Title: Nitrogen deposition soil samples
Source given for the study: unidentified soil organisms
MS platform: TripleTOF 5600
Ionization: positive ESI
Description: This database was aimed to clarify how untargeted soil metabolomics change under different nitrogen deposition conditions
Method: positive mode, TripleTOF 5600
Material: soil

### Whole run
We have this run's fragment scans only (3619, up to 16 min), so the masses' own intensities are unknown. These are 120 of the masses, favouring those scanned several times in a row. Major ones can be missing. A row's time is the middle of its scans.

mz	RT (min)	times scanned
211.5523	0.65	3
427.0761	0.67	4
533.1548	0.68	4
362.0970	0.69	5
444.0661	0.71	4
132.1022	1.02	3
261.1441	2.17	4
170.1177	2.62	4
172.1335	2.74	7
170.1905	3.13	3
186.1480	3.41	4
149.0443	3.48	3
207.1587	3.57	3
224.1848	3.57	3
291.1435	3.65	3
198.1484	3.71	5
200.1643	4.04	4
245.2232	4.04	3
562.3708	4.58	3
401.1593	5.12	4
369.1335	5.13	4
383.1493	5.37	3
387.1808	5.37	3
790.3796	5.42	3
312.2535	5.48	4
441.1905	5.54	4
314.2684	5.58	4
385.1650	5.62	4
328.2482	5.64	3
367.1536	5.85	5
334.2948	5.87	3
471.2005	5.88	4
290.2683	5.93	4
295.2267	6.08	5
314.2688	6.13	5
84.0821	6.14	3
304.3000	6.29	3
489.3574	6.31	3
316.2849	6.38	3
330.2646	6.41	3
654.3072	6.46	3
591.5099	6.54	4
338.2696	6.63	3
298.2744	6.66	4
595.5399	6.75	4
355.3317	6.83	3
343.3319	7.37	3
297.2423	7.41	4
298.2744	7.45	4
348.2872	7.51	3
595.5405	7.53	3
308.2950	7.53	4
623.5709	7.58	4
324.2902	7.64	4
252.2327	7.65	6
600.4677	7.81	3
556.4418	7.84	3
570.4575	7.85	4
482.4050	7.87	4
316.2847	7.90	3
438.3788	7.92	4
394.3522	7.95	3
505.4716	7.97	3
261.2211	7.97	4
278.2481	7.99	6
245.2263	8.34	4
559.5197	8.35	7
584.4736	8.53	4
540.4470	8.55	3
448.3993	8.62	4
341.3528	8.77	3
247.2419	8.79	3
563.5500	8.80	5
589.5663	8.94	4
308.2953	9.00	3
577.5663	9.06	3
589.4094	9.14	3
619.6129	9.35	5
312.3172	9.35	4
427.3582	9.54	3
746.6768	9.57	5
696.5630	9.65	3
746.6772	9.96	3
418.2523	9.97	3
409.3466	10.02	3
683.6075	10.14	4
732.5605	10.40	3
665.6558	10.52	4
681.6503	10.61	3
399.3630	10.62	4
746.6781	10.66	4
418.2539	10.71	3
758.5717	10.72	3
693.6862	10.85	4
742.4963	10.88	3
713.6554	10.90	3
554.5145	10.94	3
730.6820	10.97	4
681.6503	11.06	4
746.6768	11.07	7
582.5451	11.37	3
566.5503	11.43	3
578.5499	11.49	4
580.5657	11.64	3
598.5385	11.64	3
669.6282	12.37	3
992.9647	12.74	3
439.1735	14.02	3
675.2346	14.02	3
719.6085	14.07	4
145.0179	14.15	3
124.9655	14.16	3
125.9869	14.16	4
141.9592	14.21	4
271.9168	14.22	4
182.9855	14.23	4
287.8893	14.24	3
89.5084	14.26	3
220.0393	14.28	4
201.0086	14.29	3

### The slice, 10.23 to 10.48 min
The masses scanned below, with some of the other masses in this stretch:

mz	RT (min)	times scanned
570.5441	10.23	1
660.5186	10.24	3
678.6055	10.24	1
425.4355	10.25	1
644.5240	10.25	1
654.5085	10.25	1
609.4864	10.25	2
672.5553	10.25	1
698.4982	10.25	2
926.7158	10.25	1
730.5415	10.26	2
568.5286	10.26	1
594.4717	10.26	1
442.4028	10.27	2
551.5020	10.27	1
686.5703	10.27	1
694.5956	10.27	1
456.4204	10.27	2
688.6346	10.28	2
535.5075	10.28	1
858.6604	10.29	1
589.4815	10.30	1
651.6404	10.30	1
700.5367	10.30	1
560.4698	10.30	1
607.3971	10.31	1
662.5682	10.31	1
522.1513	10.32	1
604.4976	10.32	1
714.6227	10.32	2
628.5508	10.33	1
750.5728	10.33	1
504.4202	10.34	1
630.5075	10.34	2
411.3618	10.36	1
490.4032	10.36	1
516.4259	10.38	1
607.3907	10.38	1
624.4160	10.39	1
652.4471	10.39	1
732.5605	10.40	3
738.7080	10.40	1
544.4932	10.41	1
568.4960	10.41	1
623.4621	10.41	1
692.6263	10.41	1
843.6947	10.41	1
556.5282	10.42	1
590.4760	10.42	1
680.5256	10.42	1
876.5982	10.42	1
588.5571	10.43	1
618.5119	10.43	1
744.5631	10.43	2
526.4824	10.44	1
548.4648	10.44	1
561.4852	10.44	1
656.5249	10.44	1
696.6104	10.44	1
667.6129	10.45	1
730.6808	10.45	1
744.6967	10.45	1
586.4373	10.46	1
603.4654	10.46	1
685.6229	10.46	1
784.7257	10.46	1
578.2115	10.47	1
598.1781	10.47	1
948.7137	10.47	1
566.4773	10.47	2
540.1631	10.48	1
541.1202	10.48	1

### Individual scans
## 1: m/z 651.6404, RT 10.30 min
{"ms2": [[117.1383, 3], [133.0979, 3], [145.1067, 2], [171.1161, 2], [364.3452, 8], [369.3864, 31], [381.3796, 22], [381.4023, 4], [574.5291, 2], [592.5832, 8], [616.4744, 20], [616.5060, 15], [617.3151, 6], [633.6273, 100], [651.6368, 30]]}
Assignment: Likely formula C41H82N2O3 ([M+H]+, ion C41H83N2O3+). Estimated probability 0.92.
Assigned peaks:
- 651.6368: C41H83N2O3+ precursor
- 633.6273: C41H81N2O2+
- 369.3864: C23H49N2O+

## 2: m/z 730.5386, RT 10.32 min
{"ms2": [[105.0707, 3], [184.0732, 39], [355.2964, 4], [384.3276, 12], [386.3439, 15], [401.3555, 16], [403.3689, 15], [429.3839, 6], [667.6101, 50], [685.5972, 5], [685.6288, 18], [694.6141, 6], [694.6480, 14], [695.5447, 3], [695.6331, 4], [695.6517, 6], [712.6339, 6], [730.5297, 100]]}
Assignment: phosphatidylcholine; PC 32:2; C40H76NO8P; [M+H]+.
Assigned peaks:
- 386.3439: C26H44NO+
- 384.3276: C26H42NO+
- 184.0732: C5H15NO4P+
- 105.0707: C8H9+

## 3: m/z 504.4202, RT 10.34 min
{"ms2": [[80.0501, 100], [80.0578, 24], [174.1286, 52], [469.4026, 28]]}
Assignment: Ion formula probably C35H54NO+. Estimated probability 0.52.
Assigned peaks:
- 174.1286: C12H16N+
- 80.0501: C5H6N+

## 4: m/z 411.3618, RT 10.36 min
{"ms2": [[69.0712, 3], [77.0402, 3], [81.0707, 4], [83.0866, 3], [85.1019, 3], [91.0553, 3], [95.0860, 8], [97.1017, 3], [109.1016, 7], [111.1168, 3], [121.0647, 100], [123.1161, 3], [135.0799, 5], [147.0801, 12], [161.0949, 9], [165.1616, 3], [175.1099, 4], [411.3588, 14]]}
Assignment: Composition C29H47O+; not identified further. Estimated probability 1.00.
Assigned peaks:
- 411.3588: C29H47O+ precursor
- 147.0801: C10H11O+
- 135.0799: C9H11O+
- 121.0647: C8H9O+
- 109.1016: C8H13+
- 95.0860: C7H11+
- 81.0707: C6H9+
Candidates for C29H46O [M+H]+, with the chance of each:
- 40% stigmast-1,4-dien-3-one, CCC(CCC(C)C1CCC2C3CCC4=CC(=O)C=CC4(C)C3CCC12C)C(C)C
- 4% 5DFB5B8A-B23B-476A-A16D-E3081D5A7195, CCC(CCC(C)C1CCC2C3CCC4=CC=CC(=O)C4(C)C3CCC12C)C(C)C
- 56% other

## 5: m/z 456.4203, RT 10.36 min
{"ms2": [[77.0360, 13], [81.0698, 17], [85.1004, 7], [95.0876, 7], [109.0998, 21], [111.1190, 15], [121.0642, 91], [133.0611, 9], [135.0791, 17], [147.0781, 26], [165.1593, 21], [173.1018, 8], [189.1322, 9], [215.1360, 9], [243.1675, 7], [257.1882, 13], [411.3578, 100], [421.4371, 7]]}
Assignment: Ion formula probably C31H54NO+. A better scan would help confirm this.

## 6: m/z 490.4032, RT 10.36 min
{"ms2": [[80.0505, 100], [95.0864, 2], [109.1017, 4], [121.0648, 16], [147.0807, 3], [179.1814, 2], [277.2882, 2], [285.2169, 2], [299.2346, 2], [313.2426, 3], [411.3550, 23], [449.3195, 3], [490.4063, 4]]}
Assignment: Ion formula probably C34H52NO+. Estimated probability 0.77.
Assigned peaks:
- 490.4063: C34H52NO+ precursor
- 121.0648: C8H9O+
- 109.1017: C8H13+
- 80.0505: C5H6N+

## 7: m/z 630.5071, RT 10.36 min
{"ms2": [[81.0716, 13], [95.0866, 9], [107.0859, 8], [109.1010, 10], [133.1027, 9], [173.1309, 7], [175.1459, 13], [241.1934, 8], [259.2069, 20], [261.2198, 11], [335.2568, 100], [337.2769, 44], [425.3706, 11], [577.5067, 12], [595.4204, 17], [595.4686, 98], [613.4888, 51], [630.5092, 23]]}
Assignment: Composition C39H68NO5+; not identified further. A better scan would help confirm this.

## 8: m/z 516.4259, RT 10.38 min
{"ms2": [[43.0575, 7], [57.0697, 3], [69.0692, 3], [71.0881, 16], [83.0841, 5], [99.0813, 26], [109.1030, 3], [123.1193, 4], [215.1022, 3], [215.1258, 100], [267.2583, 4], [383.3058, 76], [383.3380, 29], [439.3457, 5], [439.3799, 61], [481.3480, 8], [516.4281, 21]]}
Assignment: Ion formula probably C29H58NO6+. A better scan would help confirm this. Estimated probability 0.77.
Assigned peaks:
- 516.4281: C29H58NO6+ precursor
- 439.3799: C27H51O4+
- 99.0813: C6H11O+

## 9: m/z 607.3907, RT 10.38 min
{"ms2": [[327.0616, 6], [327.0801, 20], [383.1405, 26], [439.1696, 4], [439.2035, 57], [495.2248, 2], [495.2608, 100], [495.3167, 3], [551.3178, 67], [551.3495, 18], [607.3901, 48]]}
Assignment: Not annotated.

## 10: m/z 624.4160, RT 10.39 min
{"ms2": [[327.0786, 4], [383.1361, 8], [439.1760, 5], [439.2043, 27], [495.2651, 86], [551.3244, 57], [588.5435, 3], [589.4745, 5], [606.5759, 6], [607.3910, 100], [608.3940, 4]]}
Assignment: Ion formula probably C38H59NO4P+. Estimated probability 0.64.
Assigned peaks:
- 607.3910: C38H56O4P+
- 495.2651: C30H40O4P+
- 439.2043: C26H32O4P+
Candidates for C38H55O4P [M+NH4]+, with the chance of each:
- 17% CC(C)(C)c1ccc(OP(=O)(Oc2ccc(C(C)(C)C)cc2C(C)(C)C)Oc2ccc(C(C)(C)C)cc2C(C)(C)C)cc1 (in silico)
- 83% other

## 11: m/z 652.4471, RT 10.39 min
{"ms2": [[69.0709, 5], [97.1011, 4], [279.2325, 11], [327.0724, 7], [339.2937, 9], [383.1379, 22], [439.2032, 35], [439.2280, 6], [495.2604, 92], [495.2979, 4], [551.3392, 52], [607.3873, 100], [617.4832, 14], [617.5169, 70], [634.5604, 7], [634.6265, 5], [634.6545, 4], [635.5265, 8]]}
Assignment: Precursor loses C2H7N to 607.3873. Small ions: 69.0709 C5H9+.

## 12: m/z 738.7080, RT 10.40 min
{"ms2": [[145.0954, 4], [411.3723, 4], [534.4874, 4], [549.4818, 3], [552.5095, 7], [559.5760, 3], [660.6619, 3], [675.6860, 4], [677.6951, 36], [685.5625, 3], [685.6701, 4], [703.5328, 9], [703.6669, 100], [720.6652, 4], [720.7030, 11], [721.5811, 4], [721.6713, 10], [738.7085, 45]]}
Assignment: Candidate ion formulas, none certain: C50H92NO2+ 0.25.

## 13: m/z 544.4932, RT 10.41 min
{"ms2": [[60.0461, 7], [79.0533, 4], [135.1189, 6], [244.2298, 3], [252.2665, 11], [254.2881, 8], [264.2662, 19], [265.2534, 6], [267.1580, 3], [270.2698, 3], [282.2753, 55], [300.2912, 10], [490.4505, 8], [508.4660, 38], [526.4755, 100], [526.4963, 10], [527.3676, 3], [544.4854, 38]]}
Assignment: Ion formula probably C32H66NO5+. This ion alone may not settle the call.

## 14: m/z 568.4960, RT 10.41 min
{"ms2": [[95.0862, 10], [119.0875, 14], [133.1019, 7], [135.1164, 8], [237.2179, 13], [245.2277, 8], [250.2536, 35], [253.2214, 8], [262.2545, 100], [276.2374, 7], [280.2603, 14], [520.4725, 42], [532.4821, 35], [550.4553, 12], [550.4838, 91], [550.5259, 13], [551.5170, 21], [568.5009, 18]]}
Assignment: A weak lead: Cer 34:2;O4, C34H65NO5, [M+H]+. A better scan would help confirm this. Estimated probability 0.88.
Assigned peaks:
- 568.5009: C34H66NO5+ precursor
- 550.4838: C34H64NO4+
- 520.4725: C33H62NO3+
- 262.2545: C18H32N+
- 250.2536: C17H32N+
- 245.2277: C18H29+
- 135.1164: C10H15+
- 133.1019: C10H13+
- 95.0862: C7H11+

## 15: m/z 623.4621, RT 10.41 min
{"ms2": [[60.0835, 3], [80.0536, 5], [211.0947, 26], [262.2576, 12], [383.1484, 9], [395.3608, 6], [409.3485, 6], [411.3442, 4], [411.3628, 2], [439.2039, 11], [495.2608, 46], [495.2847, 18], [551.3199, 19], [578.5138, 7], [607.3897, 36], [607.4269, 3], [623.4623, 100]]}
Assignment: Ion formula probably C38H64NaO5+. This ion alone may not settle the call.

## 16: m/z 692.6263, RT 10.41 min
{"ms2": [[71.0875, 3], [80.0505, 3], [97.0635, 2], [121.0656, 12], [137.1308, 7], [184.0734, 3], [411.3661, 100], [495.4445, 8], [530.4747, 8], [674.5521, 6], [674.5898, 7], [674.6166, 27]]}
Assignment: Precursor loses H2O to 674.6166. Small ions: 121.0656 C8H9O+.

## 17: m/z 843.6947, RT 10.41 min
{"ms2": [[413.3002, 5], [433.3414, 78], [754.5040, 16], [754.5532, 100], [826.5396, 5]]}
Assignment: Ion formula probably C58H92NaO2+. A better scan would help confirm this.

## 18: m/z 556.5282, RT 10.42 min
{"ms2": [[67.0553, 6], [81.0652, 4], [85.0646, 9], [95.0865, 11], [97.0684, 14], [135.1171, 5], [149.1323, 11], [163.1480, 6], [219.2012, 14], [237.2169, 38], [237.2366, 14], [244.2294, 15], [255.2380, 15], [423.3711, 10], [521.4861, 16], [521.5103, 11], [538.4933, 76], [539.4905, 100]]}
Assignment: Ion formula probably C34H70NO4+.

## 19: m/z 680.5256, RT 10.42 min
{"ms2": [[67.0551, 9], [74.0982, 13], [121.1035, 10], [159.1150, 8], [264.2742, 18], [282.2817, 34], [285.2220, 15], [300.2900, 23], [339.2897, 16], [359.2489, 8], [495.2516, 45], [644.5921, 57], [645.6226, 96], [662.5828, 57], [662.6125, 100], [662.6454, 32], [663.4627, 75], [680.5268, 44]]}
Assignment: Small ions: 67.0551 C5H7+.

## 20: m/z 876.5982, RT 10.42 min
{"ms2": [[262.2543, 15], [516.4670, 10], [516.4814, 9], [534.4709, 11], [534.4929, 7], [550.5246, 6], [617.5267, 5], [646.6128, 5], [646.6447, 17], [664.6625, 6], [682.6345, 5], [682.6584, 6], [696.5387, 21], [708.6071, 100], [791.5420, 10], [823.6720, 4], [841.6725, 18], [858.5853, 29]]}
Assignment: Precursor loses H2O to 858.5853, C6H12O6 to 696.5387.

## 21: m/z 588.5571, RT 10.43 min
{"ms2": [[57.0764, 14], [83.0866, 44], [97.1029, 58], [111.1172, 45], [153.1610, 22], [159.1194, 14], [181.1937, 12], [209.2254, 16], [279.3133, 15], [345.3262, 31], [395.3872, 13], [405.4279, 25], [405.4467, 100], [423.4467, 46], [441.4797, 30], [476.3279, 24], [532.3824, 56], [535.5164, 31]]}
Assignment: Small ions: 111.1172 C8H15+, 83.0866 C6H11+.

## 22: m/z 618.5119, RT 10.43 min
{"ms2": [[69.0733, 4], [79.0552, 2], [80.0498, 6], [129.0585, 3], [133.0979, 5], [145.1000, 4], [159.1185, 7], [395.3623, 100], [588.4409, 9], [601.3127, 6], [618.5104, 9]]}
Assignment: Ion formula probably C38H68NO5+. A better scan would help confirm this.

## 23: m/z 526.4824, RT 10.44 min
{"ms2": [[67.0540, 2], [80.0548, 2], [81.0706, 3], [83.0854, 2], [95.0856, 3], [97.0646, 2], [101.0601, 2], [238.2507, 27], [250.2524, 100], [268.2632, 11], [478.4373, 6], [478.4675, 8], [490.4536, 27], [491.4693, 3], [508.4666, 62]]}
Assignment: Composition C32H64NO4+; not identified further.

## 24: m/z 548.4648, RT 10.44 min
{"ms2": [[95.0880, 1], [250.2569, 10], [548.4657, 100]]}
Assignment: Composition C32H63NNaO4+; not identified further. This ion alone may not settle the call.

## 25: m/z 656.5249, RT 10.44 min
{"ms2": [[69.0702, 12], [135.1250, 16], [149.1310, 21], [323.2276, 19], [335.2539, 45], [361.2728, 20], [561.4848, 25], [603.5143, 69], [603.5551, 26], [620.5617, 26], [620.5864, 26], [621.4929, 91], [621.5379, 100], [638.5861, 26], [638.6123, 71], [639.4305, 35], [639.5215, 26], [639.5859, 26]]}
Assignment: Ion formula probably C41H70NO5+. Some main peaks are unassigned, so the spectrum may be mixed.

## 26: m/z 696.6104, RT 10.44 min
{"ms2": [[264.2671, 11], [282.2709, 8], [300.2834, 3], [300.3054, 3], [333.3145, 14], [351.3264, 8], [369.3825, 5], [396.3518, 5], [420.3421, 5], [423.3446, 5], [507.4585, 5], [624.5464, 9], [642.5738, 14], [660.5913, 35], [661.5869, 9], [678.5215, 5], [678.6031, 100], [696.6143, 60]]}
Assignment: Precursor loses H2O to 678.6031, 2 H2O to 660.5913.

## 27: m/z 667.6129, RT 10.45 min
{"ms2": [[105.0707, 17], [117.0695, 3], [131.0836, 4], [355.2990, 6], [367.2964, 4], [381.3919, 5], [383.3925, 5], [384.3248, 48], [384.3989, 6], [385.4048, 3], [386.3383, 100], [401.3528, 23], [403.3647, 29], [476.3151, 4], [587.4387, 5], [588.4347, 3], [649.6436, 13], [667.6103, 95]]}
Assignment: Ion formula probably C44H79N2O2+. This ion alone may not settle the call.

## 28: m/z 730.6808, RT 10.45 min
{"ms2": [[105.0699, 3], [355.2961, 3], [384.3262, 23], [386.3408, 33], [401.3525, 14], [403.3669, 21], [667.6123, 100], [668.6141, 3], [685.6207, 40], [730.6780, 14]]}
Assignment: Precursor loses C2H7N to 685.6207. Candidate ion formulas, none certain: C46H88N3O3+ 0.08.

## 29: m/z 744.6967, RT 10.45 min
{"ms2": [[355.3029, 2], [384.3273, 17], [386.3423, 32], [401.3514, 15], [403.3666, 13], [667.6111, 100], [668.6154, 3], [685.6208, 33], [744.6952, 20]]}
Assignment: Precursor loses C3H9N to 685.6208. Candidate ion formulas, none certain: C47H90N3O3+ 0.46.

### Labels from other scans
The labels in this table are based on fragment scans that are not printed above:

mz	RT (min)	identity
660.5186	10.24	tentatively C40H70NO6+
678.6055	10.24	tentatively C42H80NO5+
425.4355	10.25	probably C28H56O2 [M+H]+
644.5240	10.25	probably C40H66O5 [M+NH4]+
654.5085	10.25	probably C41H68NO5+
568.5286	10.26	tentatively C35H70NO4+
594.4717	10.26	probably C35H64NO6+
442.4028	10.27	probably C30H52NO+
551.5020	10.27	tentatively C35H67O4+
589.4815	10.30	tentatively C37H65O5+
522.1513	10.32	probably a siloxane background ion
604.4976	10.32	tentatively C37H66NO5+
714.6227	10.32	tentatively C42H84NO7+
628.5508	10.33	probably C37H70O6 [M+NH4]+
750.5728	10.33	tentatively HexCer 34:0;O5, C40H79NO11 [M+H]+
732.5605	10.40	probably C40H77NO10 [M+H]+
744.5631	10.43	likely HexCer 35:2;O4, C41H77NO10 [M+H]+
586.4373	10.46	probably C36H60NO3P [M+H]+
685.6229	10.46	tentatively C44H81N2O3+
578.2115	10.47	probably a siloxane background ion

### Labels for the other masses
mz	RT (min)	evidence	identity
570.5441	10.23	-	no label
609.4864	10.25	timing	probably [M+H-H2O]+ of the molecule that gives 644.5240 (C40H66O5)
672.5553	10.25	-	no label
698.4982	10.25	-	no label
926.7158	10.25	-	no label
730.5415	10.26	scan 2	PC 32:2, C40H76NO8P [M+H]+
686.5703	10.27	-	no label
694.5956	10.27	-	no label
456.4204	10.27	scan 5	tentatively C31H54NO+
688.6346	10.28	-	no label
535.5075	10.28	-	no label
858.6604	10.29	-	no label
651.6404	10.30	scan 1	probably C41H82N2O3 [M+H]+
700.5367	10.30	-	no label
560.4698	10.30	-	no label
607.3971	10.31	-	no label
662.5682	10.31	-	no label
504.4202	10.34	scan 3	tentatively C35H54NO+
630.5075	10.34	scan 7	probably C39H68NO5+
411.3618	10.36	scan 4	C29H47O+
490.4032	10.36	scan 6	tentatively C34H52NO+
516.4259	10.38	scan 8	tentatively C29H58NO6+
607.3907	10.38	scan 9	no label
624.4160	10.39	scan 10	tentatively C38H59NO4P+
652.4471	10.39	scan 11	no label
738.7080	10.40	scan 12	no label
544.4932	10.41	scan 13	tentatively C32H66NO5+
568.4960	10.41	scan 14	tentatively Cer 34:2;O4, C34H65NO5 [M+H]+
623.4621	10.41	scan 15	tentatively C38H64NaO5+
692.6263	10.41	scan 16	no label
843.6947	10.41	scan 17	tentatively C58H92NaO2+
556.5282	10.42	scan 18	tentatively C34H70NO4+
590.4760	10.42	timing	probably [M+Na]+ of the molecule that gives 568.4960 (tentatively Cer 34:2;O4)
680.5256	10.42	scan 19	no label
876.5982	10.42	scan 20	no label
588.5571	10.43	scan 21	no label
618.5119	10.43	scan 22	tentatively C38H68NO5+
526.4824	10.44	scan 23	probably C32H64NO4+
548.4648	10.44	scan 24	probably C32H63NNaO4+
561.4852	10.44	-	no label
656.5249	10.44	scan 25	tentatively C41H70NO5+ (the spectrum may be mixed)
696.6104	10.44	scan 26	no label
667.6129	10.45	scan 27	tentatively C44H79N2O2+
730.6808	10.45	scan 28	no label
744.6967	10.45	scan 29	no label
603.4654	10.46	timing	probably [M+NH4]+ of the molecule that gives 586.4373 (C36H60NO3P)
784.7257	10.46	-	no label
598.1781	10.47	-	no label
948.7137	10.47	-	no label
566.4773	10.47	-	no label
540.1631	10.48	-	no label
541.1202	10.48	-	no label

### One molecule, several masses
- At 10.25 min, 2 masses probably come from one molecule, C40H66O5: 644.5240 [M+NH4]+ and 609.4864 [M+H-H2O]+.
- At 10.41 min, 2 masses probably come from one molecule, tentatively Cer 34:2;O4 (C34H65NO5): 568.4960 [M+H]+ and 590.4760 [M+Na]+.
- At 10.46 min, 2 masses probably come from one molecule, C36H60NO3P: 586.4373 [M+H]+ and 603.4654 [M+NH4]+.